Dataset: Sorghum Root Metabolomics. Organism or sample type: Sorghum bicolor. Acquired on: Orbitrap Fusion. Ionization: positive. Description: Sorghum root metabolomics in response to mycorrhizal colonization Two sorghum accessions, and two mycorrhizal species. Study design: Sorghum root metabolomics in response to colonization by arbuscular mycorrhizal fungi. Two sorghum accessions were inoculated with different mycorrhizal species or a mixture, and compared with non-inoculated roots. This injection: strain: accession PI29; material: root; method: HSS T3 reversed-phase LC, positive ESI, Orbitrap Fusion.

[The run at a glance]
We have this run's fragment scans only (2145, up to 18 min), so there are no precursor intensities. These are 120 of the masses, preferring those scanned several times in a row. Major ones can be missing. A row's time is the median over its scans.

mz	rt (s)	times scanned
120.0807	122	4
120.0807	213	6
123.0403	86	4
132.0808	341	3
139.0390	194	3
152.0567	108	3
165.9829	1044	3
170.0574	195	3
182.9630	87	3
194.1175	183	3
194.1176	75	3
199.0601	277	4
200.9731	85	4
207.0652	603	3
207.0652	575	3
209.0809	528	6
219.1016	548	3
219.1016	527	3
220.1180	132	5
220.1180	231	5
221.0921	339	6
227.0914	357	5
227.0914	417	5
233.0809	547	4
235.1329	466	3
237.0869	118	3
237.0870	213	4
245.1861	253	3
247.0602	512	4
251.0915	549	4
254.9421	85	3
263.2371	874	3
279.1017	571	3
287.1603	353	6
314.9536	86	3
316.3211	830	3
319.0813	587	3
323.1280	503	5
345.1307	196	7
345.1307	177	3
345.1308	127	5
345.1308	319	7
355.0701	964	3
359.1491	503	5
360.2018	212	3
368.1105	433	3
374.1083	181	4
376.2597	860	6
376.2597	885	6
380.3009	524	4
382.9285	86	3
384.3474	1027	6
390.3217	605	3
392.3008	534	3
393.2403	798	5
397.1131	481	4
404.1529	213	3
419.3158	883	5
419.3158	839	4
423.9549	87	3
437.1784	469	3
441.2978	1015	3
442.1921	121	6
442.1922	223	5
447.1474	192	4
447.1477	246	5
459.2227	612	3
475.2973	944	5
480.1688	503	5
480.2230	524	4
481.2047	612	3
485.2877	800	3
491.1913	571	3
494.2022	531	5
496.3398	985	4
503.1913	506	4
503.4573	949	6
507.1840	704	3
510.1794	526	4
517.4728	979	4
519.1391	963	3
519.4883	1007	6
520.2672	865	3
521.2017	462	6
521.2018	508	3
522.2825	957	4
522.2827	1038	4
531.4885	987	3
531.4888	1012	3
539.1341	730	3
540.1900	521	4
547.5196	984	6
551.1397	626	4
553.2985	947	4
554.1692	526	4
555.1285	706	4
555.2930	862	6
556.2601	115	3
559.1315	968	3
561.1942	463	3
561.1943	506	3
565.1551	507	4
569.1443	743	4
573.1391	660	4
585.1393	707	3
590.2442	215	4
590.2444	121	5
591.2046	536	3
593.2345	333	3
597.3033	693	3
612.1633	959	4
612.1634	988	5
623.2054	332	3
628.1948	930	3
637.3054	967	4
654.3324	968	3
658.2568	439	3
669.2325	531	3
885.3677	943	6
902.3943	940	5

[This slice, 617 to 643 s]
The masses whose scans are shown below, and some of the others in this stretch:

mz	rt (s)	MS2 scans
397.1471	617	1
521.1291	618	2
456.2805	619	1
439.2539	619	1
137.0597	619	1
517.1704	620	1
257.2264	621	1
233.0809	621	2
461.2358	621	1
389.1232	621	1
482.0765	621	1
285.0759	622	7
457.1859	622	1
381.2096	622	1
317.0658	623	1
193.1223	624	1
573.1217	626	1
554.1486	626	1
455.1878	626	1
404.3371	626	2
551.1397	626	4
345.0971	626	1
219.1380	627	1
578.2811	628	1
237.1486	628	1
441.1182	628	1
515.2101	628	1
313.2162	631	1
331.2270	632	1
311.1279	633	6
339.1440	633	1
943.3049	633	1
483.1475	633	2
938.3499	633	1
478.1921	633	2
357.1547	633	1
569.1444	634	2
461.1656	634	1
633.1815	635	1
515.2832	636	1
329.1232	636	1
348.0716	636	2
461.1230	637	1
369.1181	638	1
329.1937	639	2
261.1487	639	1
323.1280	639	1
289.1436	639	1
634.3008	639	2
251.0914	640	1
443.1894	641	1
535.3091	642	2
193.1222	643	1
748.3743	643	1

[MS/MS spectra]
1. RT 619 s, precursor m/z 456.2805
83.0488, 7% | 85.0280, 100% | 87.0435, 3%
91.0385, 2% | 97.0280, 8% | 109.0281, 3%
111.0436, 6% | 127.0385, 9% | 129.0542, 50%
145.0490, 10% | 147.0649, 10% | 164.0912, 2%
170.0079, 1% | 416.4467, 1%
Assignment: [M+NH4]+ of C20H38O10; a weak lead is CCCCCCCCOC1OC(COC2OC(C)C(O)C(O)C2O)C(O)C(O)C1O or something close to it.
Assigned peaks: m/z 83.0488 C5H7O+; m/z 85.0280 C4H5O2+; m/z 97.0280 C5H5O2+; m/z 111.0436 C6H7O2+; m/z 127.0385 C6H7O3+; m/z 129.0542 C6H9O3+; m/z 145.0490 C6H9O4+; m/z 147.0649 C6H11O4+
Candidates for C20H38O10 [M+NH4]+, with the chance of each: CCCCCCCCOC1OC(COC2OC(C)C(O)C(O)C2O)C(O)C(O)C1O 0.17; CCCCCCCCOC1OC(CO)C(O)C(O)C1OC1OC(C)C(O)C(O)C1O 0.05; CCCCCCCCOC1OC(CO)C(OC2OC(C)C(O)C(O)C2O)C(O)C1O 0.05; CCCCCCCCOC1OC(CO)C(O)C(OC2OC(C)C(O)C(O)C2O)C1O 0.04; other 0.69

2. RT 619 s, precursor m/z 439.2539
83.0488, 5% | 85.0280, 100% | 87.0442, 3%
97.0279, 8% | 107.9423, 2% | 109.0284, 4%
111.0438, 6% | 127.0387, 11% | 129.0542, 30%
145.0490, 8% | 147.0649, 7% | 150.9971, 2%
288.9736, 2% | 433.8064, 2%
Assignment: Elutes with scan 1, and the two masses fit one molecule, C20H38O10, as [M+NH4]+ there and [M+H]+ here. So this ion is probably C20H39O10+.
Assigned peaks: m/z 83.0488 C5H7O+; m/z 85.0280 C4H5O2+; m/z 97.0279 C5H5O2+; m/z 111.0438 C6H7O2+; m/z 127.0387 C6H7O3+; m/z 129.0542 C6H9O3+; m/z 145.0490 C6H9O4+; m/z 147.0649 C6H11O4+
Candidates for C20H38O10 [M+H]+, with the chance of each: CCCCCCCCOC1OC(CO)C(O)C(O)C1OC1OC(C)C(O)C(O)C1O 0.11; CCCCCCCCOC1OC(CO)C(OC2OC(C)C(O)C(O)C2O)C(O)C1O 0.04; CCCCCCCCOC1OC(COC2OC(C)C(O)C(O)C2O)C(O)C(O)C1O 0.04; CCCCCCCCOC1OC(CO)C(O)C(OC2OC(C)C(O)C(O)C2O)C1O 0.03; other 0.78

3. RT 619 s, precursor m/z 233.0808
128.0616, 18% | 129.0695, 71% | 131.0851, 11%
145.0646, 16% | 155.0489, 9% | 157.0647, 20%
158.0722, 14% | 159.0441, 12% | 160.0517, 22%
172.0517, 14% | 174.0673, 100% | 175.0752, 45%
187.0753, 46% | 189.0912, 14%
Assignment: C13H13O4+; most likely C13H12O4 as [M+H]+. No structure assigned.
Assigned peaks: m/z 128.0616 C10H8+•; m/z 129.0695 C10H9+; m/z 131.0851 C10H11+; m/z 145.0646 C10H9O+; m/z 155.0489 C11H7O+; m/z 157.0647 C11H9O+; m/z 158.0722 C11H10O+•; m/z 159.0441 C10H7O2+; m/z 160.0517 C10H8O2+•; m/z 172.0517 C11H8O2+•; m/z 174.0673 C11H10O2+•; m/z 175.0752 C11H11O2+; m/z 187.0753 C12H11O2+; m/z 189.0912 C12H13O2+

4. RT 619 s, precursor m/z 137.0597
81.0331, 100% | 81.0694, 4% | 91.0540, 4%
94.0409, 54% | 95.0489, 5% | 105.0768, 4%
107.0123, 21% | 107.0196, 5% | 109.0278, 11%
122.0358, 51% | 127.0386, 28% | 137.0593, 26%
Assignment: Composition C8H9O2+; not identified further. Possibly formed in the source.
Assigned peaks: m/z 81.0331 C5H5O+; m/z 81.0694 C6H9+; m/z 91.0540 C7H7+; m/z 94.0409 C6H6O+•; m/z 95.0489 C6H7O+; m/z 109.0278 C6H5O2+; m/z 122.0358 C7H6O2+•; m/z 137.0593 precursor

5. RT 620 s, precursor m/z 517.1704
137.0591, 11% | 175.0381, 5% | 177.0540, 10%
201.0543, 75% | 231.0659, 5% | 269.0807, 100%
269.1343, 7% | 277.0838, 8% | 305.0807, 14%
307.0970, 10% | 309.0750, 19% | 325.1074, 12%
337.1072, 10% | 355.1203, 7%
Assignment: Composition C26H29O11+; not identified further.
Assigned peaks: m/z 137.0591 C8H9O2+; m/z 175.0381 C10H7O3+; m/z 177.0540 C10H9O3+; m/z 201.0543 C12H9O3+; m/z 269.0807 C16H13O4+; m/z 305.0807 C19H13O4+; m/z 309.0750 C18H13O5+

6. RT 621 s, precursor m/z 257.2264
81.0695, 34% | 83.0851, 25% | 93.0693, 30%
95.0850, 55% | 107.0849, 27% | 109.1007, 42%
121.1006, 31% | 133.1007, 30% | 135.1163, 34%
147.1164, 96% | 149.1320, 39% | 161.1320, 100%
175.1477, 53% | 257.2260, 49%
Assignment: Composition C19H29+; not identified further.
Assigned peaks: m/z 81.0695 C6H9+; m/z 83.0851 C6H11+; m/z 93.0693 C7H9+; m/z 95.0850 C7H11+; m/z 107.0849 C8H11+; m/z 109.1007 C8H13+; m/z 121.1006 C9H13+; m/z 133.1007 C10H13+; m/z 135.1163 C10H15+; m/z 147.1164 C11H15+; m/z 149.1320 C11H17+; m/z 161.1320 C12H17+; m/z 175.1477 C13H19+; m/z 257.2260 precursor
Candidates, with the chance of each: Androstane-3,17-diol, CC12CCC3C(CCC4CC(O)CCC43C)C1CCC2O as [M+H-2H2O]+ 0.11; CC12CCCC1C1CC=C3CC(O)CCC3(C)C1CC2 as [M+H-H2O]+ 0.09; CC12CCCC=C1CCC1C2CCC2(C)C(O)CCC12 as [M+H-H2O]+ 0.09; other 0.71

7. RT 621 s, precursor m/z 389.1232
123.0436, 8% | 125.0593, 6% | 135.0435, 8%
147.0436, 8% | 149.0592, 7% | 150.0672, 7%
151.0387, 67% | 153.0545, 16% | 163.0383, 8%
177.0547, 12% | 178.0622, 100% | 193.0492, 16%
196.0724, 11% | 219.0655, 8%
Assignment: C20H21O8+; most likely C20H20O8 as [M+H]+. No structure assigned.
Assigned peaks: m/z 123.0436 C7H7O2+; m/z 125.0593 C7H9O2+; m/z 135.0435 C8H7O2+; m/z 147.0436 C9H7O2+; m/z 149.0592 C9H9O2+; m/z 151.0387 C8H7O3+; m/z 153.0545 C8H9O3+; m/z 163.0383 C9H7O3+; m/z 177.0547 C10H9O3+; m/z 178.0622 C10H10O3+•; m/z 193.0492 C10H9O4+; m/z 196.0724 C10H12O4+•
Candidates for C20H20O8 [M+H]+, with the chance of each: COc1cc(C2Oc3cc(C=CC=O)cc(OC)c3OC2CO)cc(O)c1O 0.14; other 0.86

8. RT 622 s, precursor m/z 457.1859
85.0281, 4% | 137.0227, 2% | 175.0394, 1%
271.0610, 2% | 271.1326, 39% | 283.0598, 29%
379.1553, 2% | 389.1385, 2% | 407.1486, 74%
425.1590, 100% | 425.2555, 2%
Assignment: Composition C25H29O8+; not identified further.
Assigned peaks: m/z 271.1326 C17H19O3+; m/z 283.0598 C16H11O5+; m/z 407.1486 C24H23O6+; m/z 425.1590 C24H25O7+

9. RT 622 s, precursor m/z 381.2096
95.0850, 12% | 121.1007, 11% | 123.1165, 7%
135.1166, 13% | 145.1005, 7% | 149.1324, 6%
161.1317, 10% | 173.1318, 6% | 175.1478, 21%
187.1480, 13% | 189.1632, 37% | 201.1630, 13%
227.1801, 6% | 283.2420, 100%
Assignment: Tentative composition C21H33O4S+.
Assigned peaks: m/z 95.0850 C7H11+; m/z 121.1007 C9H13+; m/z 123.1165 C9H15+; m/z 135.1166 C10H15+; m/z 145.1005 C11H13+; m/z 149.1324 C11H17+; m/z 161.1317 C12H17+; m/z 173.1318 C13H17+; m/z 175.1478 C13H19+; m/z 187.1480 C14H19+; m/z 189.1632 C14H21+; m/z 201.1630 C15H21+; m/z 283.2420 C21H31+

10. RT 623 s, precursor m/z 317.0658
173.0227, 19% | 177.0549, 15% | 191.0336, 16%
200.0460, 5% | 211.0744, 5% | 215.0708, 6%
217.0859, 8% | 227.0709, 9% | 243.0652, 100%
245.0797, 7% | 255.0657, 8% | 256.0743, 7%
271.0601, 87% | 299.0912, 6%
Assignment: Composition C16H13O7+; not identified further.
Assigned peaks: m/z 177.0549 C10H9O3+; m/z 191.0336 C10H7O4+; m/z 211.0744 C14H11O2+; m/z 217.0859 C13H13O3+; m/z 243.0652 C14H11O4+; m/z 245.0797 C14H13O4+; m/z 271.0601 C15H11O5+

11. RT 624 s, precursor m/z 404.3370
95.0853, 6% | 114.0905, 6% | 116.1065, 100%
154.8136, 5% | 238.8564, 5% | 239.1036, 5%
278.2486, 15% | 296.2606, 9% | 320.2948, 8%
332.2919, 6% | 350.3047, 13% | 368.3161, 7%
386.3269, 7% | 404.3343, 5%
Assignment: C22H46NO5+; most likely C22H45NO5 as [M+H]+. No structure assigned.
Assigned peaks: m/z 95.0853 C7H11+; m/z 114.0905 C6H12NO+; m/z 116.1065 C6H14NO+; m/z 350.3047 C22H40NO2+; m/z 404.3343 precursor

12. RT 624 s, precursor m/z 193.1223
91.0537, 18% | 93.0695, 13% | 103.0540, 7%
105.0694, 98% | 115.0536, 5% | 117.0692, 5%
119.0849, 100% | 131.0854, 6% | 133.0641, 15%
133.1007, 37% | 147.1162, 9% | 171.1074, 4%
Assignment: C12H17O2+; most likely C12H16O2 as [M+H]+. No structure assigned.
Assigned peaks: m/z 91.0537 C7H7+; m/z 93.0695 C7H9+; m/z 103.0540 C8H7+; m/z 105.0694 C8H9+; m/z 115.0536 C9H7+; m/z 117.0692 C9H9+; m/z 119.0849 C9H11+; m/z 131.0854 C10H11+; m/z 133.0641 C9H9O+; m/z 133.1007 C10H13+; m/z 147.1162 C11H15+

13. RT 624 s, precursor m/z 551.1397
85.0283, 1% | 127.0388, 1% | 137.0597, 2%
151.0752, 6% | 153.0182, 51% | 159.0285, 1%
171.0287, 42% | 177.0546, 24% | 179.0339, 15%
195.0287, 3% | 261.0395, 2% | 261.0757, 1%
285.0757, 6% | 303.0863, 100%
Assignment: C25H27O14+; most likely C25H26O14 as [M+H]+. No structure assigned.
Assigned peaks: m/z 151.0752 C9H11O2+; m/z 153.0182 C7H5O4+; m/z 171.0287 C7H7O5+; m/z 177.0546 C10H9O3+; m/z 179.0339 C9H7O4+; m/z 285.0757 C16H13O5+; m/z 303.0863 C16H15O6+
Candidates for C25H26O14 [M+H]+, with the chance of each: COc1ccc(C2CC(=O)c3c(O)cc(OC4OC(COC(=O)CC(=O)O)C(O)C(O)C4O)cc3O2)cc1O (in silico) 0.19; other 0.81

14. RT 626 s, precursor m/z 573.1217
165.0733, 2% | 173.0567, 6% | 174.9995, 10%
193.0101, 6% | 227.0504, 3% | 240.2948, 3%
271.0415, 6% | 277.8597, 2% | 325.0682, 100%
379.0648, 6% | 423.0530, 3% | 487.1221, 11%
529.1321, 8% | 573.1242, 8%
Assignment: Comes out with scan 13, and the two masses fit one molecule, C25H26O14, as [M+H]+ there and [M+Na]+ here. So this ion is probably C25H26NaO14+.
Assigned peaks: m/z 173.0567 C9H10NaO2+; m/z 174.9995 C7H4NaO4+; m/z 193.0101 C7H6NaO5+; m/z 271.0415 C9H12NaO8+; m/z 325.0682 C16H14NaO6+; m/z 379.0648 C17H15O10+; m/z 487.1221 C24H23O11+; m/z 573.1242 precursor

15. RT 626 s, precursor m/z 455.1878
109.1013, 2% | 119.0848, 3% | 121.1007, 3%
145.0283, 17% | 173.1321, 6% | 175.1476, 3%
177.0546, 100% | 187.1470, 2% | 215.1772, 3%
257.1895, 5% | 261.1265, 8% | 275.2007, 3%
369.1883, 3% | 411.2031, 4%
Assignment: Tentative composition C20H32NaO10+. A better scan would help confirm this.
Assigned peaks: m/z 145.0283 C9H5O2+; m/z 173.1321 C13H17+; m/z 177.0546 C10H9O3+; m/z 257.1895 C18H25O+

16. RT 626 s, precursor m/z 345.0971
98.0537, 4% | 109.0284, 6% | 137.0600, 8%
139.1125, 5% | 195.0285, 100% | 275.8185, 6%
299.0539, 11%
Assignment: Composition C18H17O7+; not identified further.
Assigned peaks: m/z 109.0284 C6H5O2+; m/z 137.0600 C8H9O2+; m/z 195.0285 C9H7O5+; m/z 299.0539 C16H11O6+

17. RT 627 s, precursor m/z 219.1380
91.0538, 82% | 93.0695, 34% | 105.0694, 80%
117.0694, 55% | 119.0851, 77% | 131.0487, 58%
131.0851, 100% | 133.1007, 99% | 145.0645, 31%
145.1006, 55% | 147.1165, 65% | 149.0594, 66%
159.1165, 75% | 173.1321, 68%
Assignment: Composition C14H19O2+; not identified further.
Assigned peaks: m/z 91.0538 C7H7+; m/z 93.0695 C7H9+; m/z 105.0694 C8H9+; m/z 117.0694 C9H9+; m/z 119.0851 C9H11+; m/z 131.0487 C9H7O+; m/z 131.0851 C10H11+; m/z 133.1007 C10H13+; m/z 145.0645 C10H9O+; m/z 145.1006 C11H13+; m/z 147.1165 C11H15+; m/z 149.0594 C9H9O2+; m/z 159.1165 C12H15+; m/z 173.1321 C13H17+

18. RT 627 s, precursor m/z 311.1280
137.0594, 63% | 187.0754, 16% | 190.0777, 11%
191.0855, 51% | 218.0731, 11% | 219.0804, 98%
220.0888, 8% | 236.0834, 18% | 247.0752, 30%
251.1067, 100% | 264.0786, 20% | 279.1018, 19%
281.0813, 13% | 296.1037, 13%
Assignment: Composition C19H19O4+; not identified further.
Assigned peaks: m/z 137.0594 C8H9O2+; m/z 187.0754 C12H11O2+; m/z 190.0777 C15H10+•; m/z 191.0855 C15H11+; m/z 219.0804 C16H11O+; m/z 236.0834 C16H12O2+•; m/z 247.0752 C17H11O2+; m/z 251.1067 C17H15O2+; m/z 296.1037 C18H16O4+•

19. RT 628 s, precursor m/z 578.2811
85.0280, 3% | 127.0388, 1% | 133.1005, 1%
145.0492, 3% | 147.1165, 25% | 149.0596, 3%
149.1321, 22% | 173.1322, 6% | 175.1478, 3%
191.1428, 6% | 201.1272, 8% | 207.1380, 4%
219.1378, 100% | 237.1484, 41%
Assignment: C26H44NO13+; most likely C26H40O13 as [M+NH4]+. No structure assigned.
Assigned peaks: m/z 147.1165 C11H15+; m/z 149.1321 C11H17+; m/z 173.1322 C13H17+; m/z 191.1428 C13H19O+; m/z 201.1272 C14H17O+; m/z 219.1378 C14H19O2+; m/z 237.1484 C14H21O3+

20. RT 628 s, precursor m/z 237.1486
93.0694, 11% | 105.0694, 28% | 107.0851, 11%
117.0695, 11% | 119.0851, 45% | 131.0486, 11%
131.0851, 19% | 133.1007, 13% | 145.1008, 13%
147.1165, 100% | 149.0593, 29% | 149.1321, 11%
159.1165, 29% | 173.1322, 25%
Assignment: Composition C14H21O3+; not identified further.
Assigned peaks: m/z 93.0694 C7H9+; m/z 105.0694 C8H9+; m/z 107.0851 C8H11+; m/z 117.0695 C9H9+; m/z 119.0851 C9H11+; m/z 131.0851 C10H11+; m/z 133.1007 C10H13+; m/z 145.1008 C11H13+; m/z 147.1165 C11H15+; m/z 149.0593 C9H9O2+; m/z 149.1321 C11H17+; m/z 159.1165 C12H15+; m/z 173.1322 C13H17+

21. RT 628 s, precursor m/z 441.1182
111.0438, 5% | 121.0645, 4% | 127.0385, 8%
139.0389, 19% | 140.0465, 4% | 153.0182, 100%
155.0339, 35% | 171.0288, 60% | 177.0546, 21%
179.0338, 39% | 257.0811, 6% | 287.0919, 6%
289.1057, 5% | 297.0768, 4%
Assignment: C23H21O9+; most likely C23H20O9 as [M+H]+. No structure assigned.
Assigned peaks: m/z 111.0438 C6H7O2+; m/z 121.0645 C8H9O+; m/z 127.0385 C6H7O3+; m/z 139.0389 C7H7O3+; m/z 153.0182 C7H5O4+; m/z 155.0339 C7H7O4+; m/z 171.0288 C7H7O5+; m/z 177.0546 C10H9O3+; m/z 179.0338 C9H7O4+; m/z 289.1057 C16H17O5+

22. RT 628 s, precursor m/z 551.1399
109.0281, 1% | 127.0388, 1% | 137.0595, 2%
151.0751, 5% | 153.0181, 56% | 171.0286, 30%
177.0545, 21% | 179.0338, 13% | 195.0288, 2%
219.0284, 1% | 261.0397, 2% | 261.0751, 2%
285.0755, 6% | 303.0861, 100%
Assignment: Composition C25H27O14+; not identified further.
Assigned peaks: m/z 151.0751 C9H11O2+; m/z 153.0181 C7H5O4+; m/z 171.0286 C7H7O5+; m/z 177.0545 C10H9O3+; m/z 179.0338 C9H7O4+; m/z 285.0755 C16H13O5+; m/z 303.0861 C16H15O6+

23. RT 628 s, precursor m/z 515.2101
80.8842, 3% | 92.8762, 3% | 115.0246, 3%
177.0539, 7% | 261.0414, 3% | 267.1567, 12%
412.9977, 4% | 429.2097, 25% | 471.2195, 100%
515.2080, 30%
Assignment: C22H36NaO12+; most likely C22H36O12 as [M+Na]+. No structure assigned.
Assigned peaks: m/z 177.0539 C10H9O3+; m/z 267.1567 C13H24NaO4+; m/z 429.2097 C21H33O9+; m/z 471.2195 C21H36NaO10+; m/z 515.2080 precursor

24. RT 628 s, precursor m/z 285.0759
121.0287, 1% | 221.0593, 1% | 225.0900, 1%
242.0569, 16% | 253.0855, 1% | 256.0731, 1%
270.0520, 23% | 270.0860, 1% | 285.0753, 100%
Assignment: Composition C16H13O5+; not identified further.
Assigned peaks: m/z 242.0569 C14H10O4+•; m/z 270.0520 C15H10O5+•; m/z 285.0753 precursor

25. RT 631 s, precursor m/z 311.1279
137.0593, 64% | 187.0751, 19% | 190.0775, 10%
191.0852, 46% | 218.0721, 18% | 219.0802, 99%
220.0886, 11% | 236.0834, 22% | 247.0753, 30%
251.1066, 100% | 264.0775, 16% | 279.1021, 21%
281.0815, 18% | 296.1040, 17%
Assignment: Composition C19H19O4+; not identified further.
Assigned peaks: m/z 137.0593 C8H9O2+; m/z 187.0751 C12H11O2+; m/z 190.0775 C15H10+•; m/z 191.0852 C15H11+; m/z 218.0721 C16H10O+•; m/z 219.0802 C16H11O+; m/z 236.0834 C16H12O2+•; m/z 247.0753 C17H11O2+; m/z 251.1066 C17H15O2+; m/z 264.0775 C17H12O3+•; m/z 296.1040 C18H16O4+•

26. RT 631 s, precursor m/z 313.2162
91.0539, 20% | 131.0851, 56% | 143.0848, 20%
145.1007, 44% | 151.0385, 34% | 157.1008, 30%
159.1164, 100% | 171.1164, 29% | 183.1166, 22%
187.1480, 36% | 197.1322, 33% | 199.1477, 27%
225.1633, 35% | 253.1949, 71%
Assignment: Composition C21H29O2+; not identified further.
Assigned peaks: m/z 91.0539 C7H7+; m/z 131.0851 C10H11+; m/z 143.0848 C11H11+; m/z 145.1007 C11H13+; m/z 157.1008 C12H13+; m/z 159.1164 C12H15+; m/z 171.1164 C13H15+; m/z 183.1166 C14H15+; m/z 187.1480 C14H19+; m/z 197.1322 C15H17+; m/z 199.1477 C15H19+; m/z 225.1633 C17H21+; m/z 253.1949 C19H25+

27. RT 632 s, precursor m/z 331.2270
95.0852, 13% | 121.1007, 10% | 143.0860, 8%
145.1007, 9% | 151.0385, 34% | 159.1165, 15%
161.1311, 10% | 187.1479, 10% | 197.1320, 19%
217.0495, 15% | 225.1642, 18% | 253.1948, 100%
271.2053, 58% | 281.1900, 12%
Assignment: Composition C21H31O3+; not identified further.
Assigned peaks: m/z 95.0852 C7H11+; m/z 121.1007 C9H13+; m/z 143.0860 C11H11+; m/z 145.1007 C11H13+; m/z 151.0385 C8H7O3+; m/z 159.1165 C12H15+; m/z 161.1311 C12H17+; m/z 187.1479 C14H19+; m/z 197.1320 C15H17+; m/z 253.1948 C19H25+; m/z 271.2053 C19H27O+; m/z 281.1900 C20H25O+

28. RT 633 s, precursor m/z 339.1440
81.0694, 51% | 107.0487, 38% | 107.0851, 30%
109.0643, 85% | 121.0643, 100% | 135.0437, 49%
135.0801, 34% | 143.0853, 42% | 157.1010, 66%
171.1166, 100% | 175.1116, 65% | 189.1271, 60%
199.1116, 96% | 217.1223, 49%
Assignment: C17H23O7+; most likely C17H22O7 as [M+H]+. No structure assigned.
Assigned peaks: m/z 81.0694 C6H9+; m/z 107.0487 C7H7O+; m/z 107.0851 C8H11+; m/z 109.0643 C7H9O+; m/z 121.0643 C8H9O+; m/z 135.0437 C8H7O2+; m/z 135.0801 C9H11O+; m/z 143.0853 C11H11+; m/z 157.1010 C12H13+; m/z 171.1166 C13H15+; m/z 175.1116 C12H15O+; m/z 189.1271 C13H17O+; m/z 199.1116 C14H15O+; m/z 217.1223 C14H17O2+

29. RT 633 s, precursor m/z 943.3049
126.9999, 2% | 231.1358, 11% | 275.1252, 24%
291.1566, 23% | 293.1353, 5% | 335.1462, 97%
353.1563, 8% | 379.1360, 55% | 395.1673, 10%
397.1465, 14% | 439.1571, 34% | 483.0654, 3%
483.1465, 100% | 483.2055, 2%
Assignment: Tentative composition C40H56NaO24+.
Assigned peaks: m/z 275.1252 C14H20NaO4+; m/z 291.1566 C15H24NaO4+; m/z 293.1353 C14H22NaO5+; m/z 335.1462 C16H24NaO6+; m/z 353.1563 C16H26NaO7+; m/z 379.1360 C17H24NaO8+; m/z 395.1673 C18H28NaO8+; m/z 397.1465 C17H26NaO9+; m/z 439.1571 C19H28NaO10+; m/z 483.1465 C20H28NaO12+

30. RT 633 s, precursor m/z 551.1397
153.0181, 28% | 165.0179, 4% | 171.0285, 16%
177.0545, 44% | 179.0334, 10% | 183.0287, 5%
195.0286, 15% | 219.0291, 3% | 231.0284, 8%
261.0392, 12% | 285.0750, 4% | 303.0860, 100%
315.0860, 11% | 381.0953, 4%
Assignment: C25H27O14+; most likely C25H26O14 as [M+H]+. No structure assigned.
Assigned peaks: m/z 153.0181 C7H5O4+; m/z 171.0285 C7H7O5+; m/z 177.0545 C10H9O3+; m/z 179.0334 C9H7O4+; m/z 183.0287 C8H7O5+; m/z 195.0286 C9H7O5+; m/z 231.0284 C12H7O5+; m/z 261.0392 C13H9O6+; m/z 285.0750 C16H13O5+; m/z 303.0860 C16H15O6+; m/z 315.0860 C17H15O6+; m/z 381.0953 C21H17O7+
Candidates for C25H26O14 [M+H]+, with the chance of each: COc1ccc(C2CC(=O)c3c(O)cc(OC4OC(COC(=O)CC(=O)O)C(O)C(O)C4O)cc3O2)cc1O (in silico) 0.19; other 0.81

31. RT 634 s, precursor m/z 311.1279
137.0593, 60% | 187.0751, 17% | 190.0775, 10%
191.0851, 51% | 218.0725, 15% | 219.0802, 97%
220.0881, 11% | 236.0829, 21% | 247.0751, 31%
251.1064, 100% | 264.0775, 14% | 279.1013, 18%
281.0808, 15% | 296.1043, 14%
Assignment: Composition C19H19O4+; not identified further.
Assigned peaks: m/z 137.0593 C8H9O2+; m/z 187.0751 C12H11O2+; m/z 190.0775 C15H10+•; m/z 191.0851 C15H11+; m/z 218.0725 C16H10O+•; m/z 219.0802 C16H11O+; m/z 220.0881 C16H12O+•; m/z 236.0829 C16H12O2+•; m/z 247.0751 C17H11O2+; m/z 251.1064 C17H15O2+; m/z 264.0775 C17H12O3+•; m/z 279.1013 C18H15O3+; m/z 281.0808 C17H13O4+; m/z 296.1043 C18H16O4+•

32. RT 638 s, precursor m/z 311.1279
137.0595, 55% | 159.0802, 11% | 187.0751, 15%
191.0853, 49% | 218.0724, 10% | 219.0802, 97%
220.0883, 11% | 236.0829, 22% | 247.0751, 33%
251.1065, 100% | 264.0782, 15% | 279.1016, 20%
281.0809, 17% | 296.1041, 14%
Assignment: Composition C19H19O4+; not identified further.
Assigned peaks: m/z 137.0595 C8H9O2+; m/z 159.0802 C11H11O+; m/z 187.0751 C12H11O2+; m/z 191.0853 C15H11+; m/z 218.0724 C16H10O+•; m/z 219.0802 C16H11O+; m/z 220.0883 C16H12O+•; m/z 236.0829 C16H12O2+•; m/z 247.0751 C17H11O2+; m/z 251.1065 C17H15O2+; m/z 264.0782 C17H12O3+•; m/z 279.1016 C18H15O3+; m/z 281.0809 C17H13O4+; m/z 296.1041 C18H16O4+•

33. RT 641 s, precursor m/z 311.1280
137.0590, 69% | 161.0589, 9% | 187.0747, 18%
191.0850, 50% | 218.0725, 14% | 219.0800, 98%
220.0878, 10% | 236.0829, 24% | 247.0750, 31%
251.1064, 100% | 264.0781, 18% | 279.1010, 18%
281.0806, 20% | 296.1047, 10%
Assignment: Composition C19H19O4+; not identified further.
Assigned peaks: m/z 137.0590 C8H9O2+; m/z 161.0589 C10H9O2+; m/z 187.0747 C12H11O2+; m/z 191.0850 C15H11+; m/z 218.0725 C16H10O+•; m/z 219.0800 C16H11O+; m/z 236.0829 C16H12O2+•; m/z 247.0750 C17H11O2+; m/z 251.1064 C17H15O2+; m/z 264.0781 C17H12O3+•; m/z 279.1010 C18H15O3+; m/z 281.0806 C17H13O4+

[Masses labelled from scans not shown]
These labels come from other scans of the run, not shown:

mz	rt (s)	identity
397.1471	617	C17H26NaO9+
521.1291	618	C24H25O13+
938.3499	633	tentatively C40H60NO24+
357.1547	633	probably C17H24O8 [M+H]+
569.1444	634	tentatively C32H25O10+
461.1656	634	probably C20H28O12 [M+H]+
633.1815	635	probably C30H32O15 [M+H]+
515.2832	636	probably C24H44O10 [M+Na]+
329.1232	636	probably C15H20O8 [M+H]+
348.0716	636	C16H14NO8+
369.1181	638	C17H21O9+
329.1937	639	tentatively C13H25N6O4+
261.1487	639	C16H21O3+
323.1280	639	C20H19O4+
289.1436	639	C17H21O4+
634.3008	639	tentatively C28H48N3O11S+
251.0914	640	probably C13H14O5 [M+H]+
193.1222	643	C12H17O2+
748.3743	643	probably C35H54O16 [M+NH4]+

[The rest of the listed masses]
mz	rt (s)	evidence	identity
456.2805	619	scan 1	tentatively CCCCCCCCOC1OC(COC2OC(C)C(O)C(O)C2O)C(O)C(O)C1O or an isomer, C20H38O10 [M+NH4]+
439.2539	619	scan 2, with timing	probably [M+H]+ of the molecule that gives 456.2805 (C20H38O10)
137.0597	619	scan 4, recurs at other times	C8H9O2+ (perhaps background, or a peak's tail)
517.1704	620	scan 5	C26H29O11+
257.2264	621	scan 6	C19H29+
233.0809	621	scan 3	probably C13H12O4 [M+H]+
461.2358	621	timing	probably [M+Na]+ of the molecule that gives 456.2805 (C20H38O10)
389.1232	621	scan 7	probably C20H20O8 [M+H]+
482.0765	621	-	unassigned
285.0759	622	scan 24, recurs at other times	C16H13O5+ (perhaps background, or a peak's tail)
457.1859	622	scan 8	C25H29O8+
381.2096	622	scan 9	tentatively C21H33O4S+
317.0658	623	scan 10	C16H13O7+
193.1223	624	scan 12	probably C12H16O2 [M+H]+
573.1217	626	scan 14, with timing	probably [M+Na]+ of the molecule that gives 551.1397 (C25H26O14)
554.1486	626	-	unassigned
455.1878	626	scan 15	tentatively C20H32NaO10+
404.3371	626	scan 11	probably C22H45NO5 [M+H]+
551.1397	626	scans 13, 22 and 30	probably C25H26O14 [M+H]+
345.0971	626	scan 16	C18H17O7+
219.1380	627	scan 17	C14H19O2+
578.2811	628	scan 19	probably C26H40O13 [M+NH4]+
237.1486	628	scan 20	C14H21O3+
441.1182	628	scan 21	probably C23H20O9 [M+H]+
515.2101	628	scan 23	probably C22H36O12 [M+Na]+
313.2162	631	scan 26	C21H29O2+
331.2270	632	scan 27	C21H31O3+
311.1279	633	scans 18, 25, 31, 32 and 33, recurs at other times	C19H19O4+ (perhaps background, or a peak's tail)
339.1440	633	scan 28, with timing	probably [M+H-H2O]+ of the molecule that gives 357.1547 (C17H24O8)
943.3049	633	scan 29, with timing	probably [2M+Na]+ of the molecule that gives 461.1656 (C20H28O12)
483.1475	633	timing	probably [M+Na]+ of the molecule that gives 461.1656 (C20H28O12)
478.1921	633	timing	probably [M+NH4]+ of the molecule that gives 461.1656 (C20H28O12)
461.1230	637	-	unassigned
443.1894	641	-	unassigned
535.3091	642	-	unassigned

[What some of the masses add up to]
- At 619 s, 3 masses probably come from one molecule, tentatively CCCCCCCCOC1OC(COC2OC(C)C(O)C(O)C2O)C(O)C(O)C1O or an isomer (C20H38O10): 456.2805 [M+NH4]+, 439.2539 [M+H]+ and 461.2358 [M+Na]+.
- At 626 s, 2 masses probably come from one molecule, C25H26O14: 551.1397 [M+H]+ and 573.1217 [M+Na]+.
- At 633 s, 2 masses probably come from one molecule, C17H24O8: 357.1547 [M+H]+ and 339.1440 [M+H-H2O]+.
- At 634 s, 4 masses probably come from one molecule, C20H28O12: 461.1656 [M+H]+, 483.1475 [M+Na]+, 478.1921 [M+NH4]+ and 943.3049 [2M+Na]+.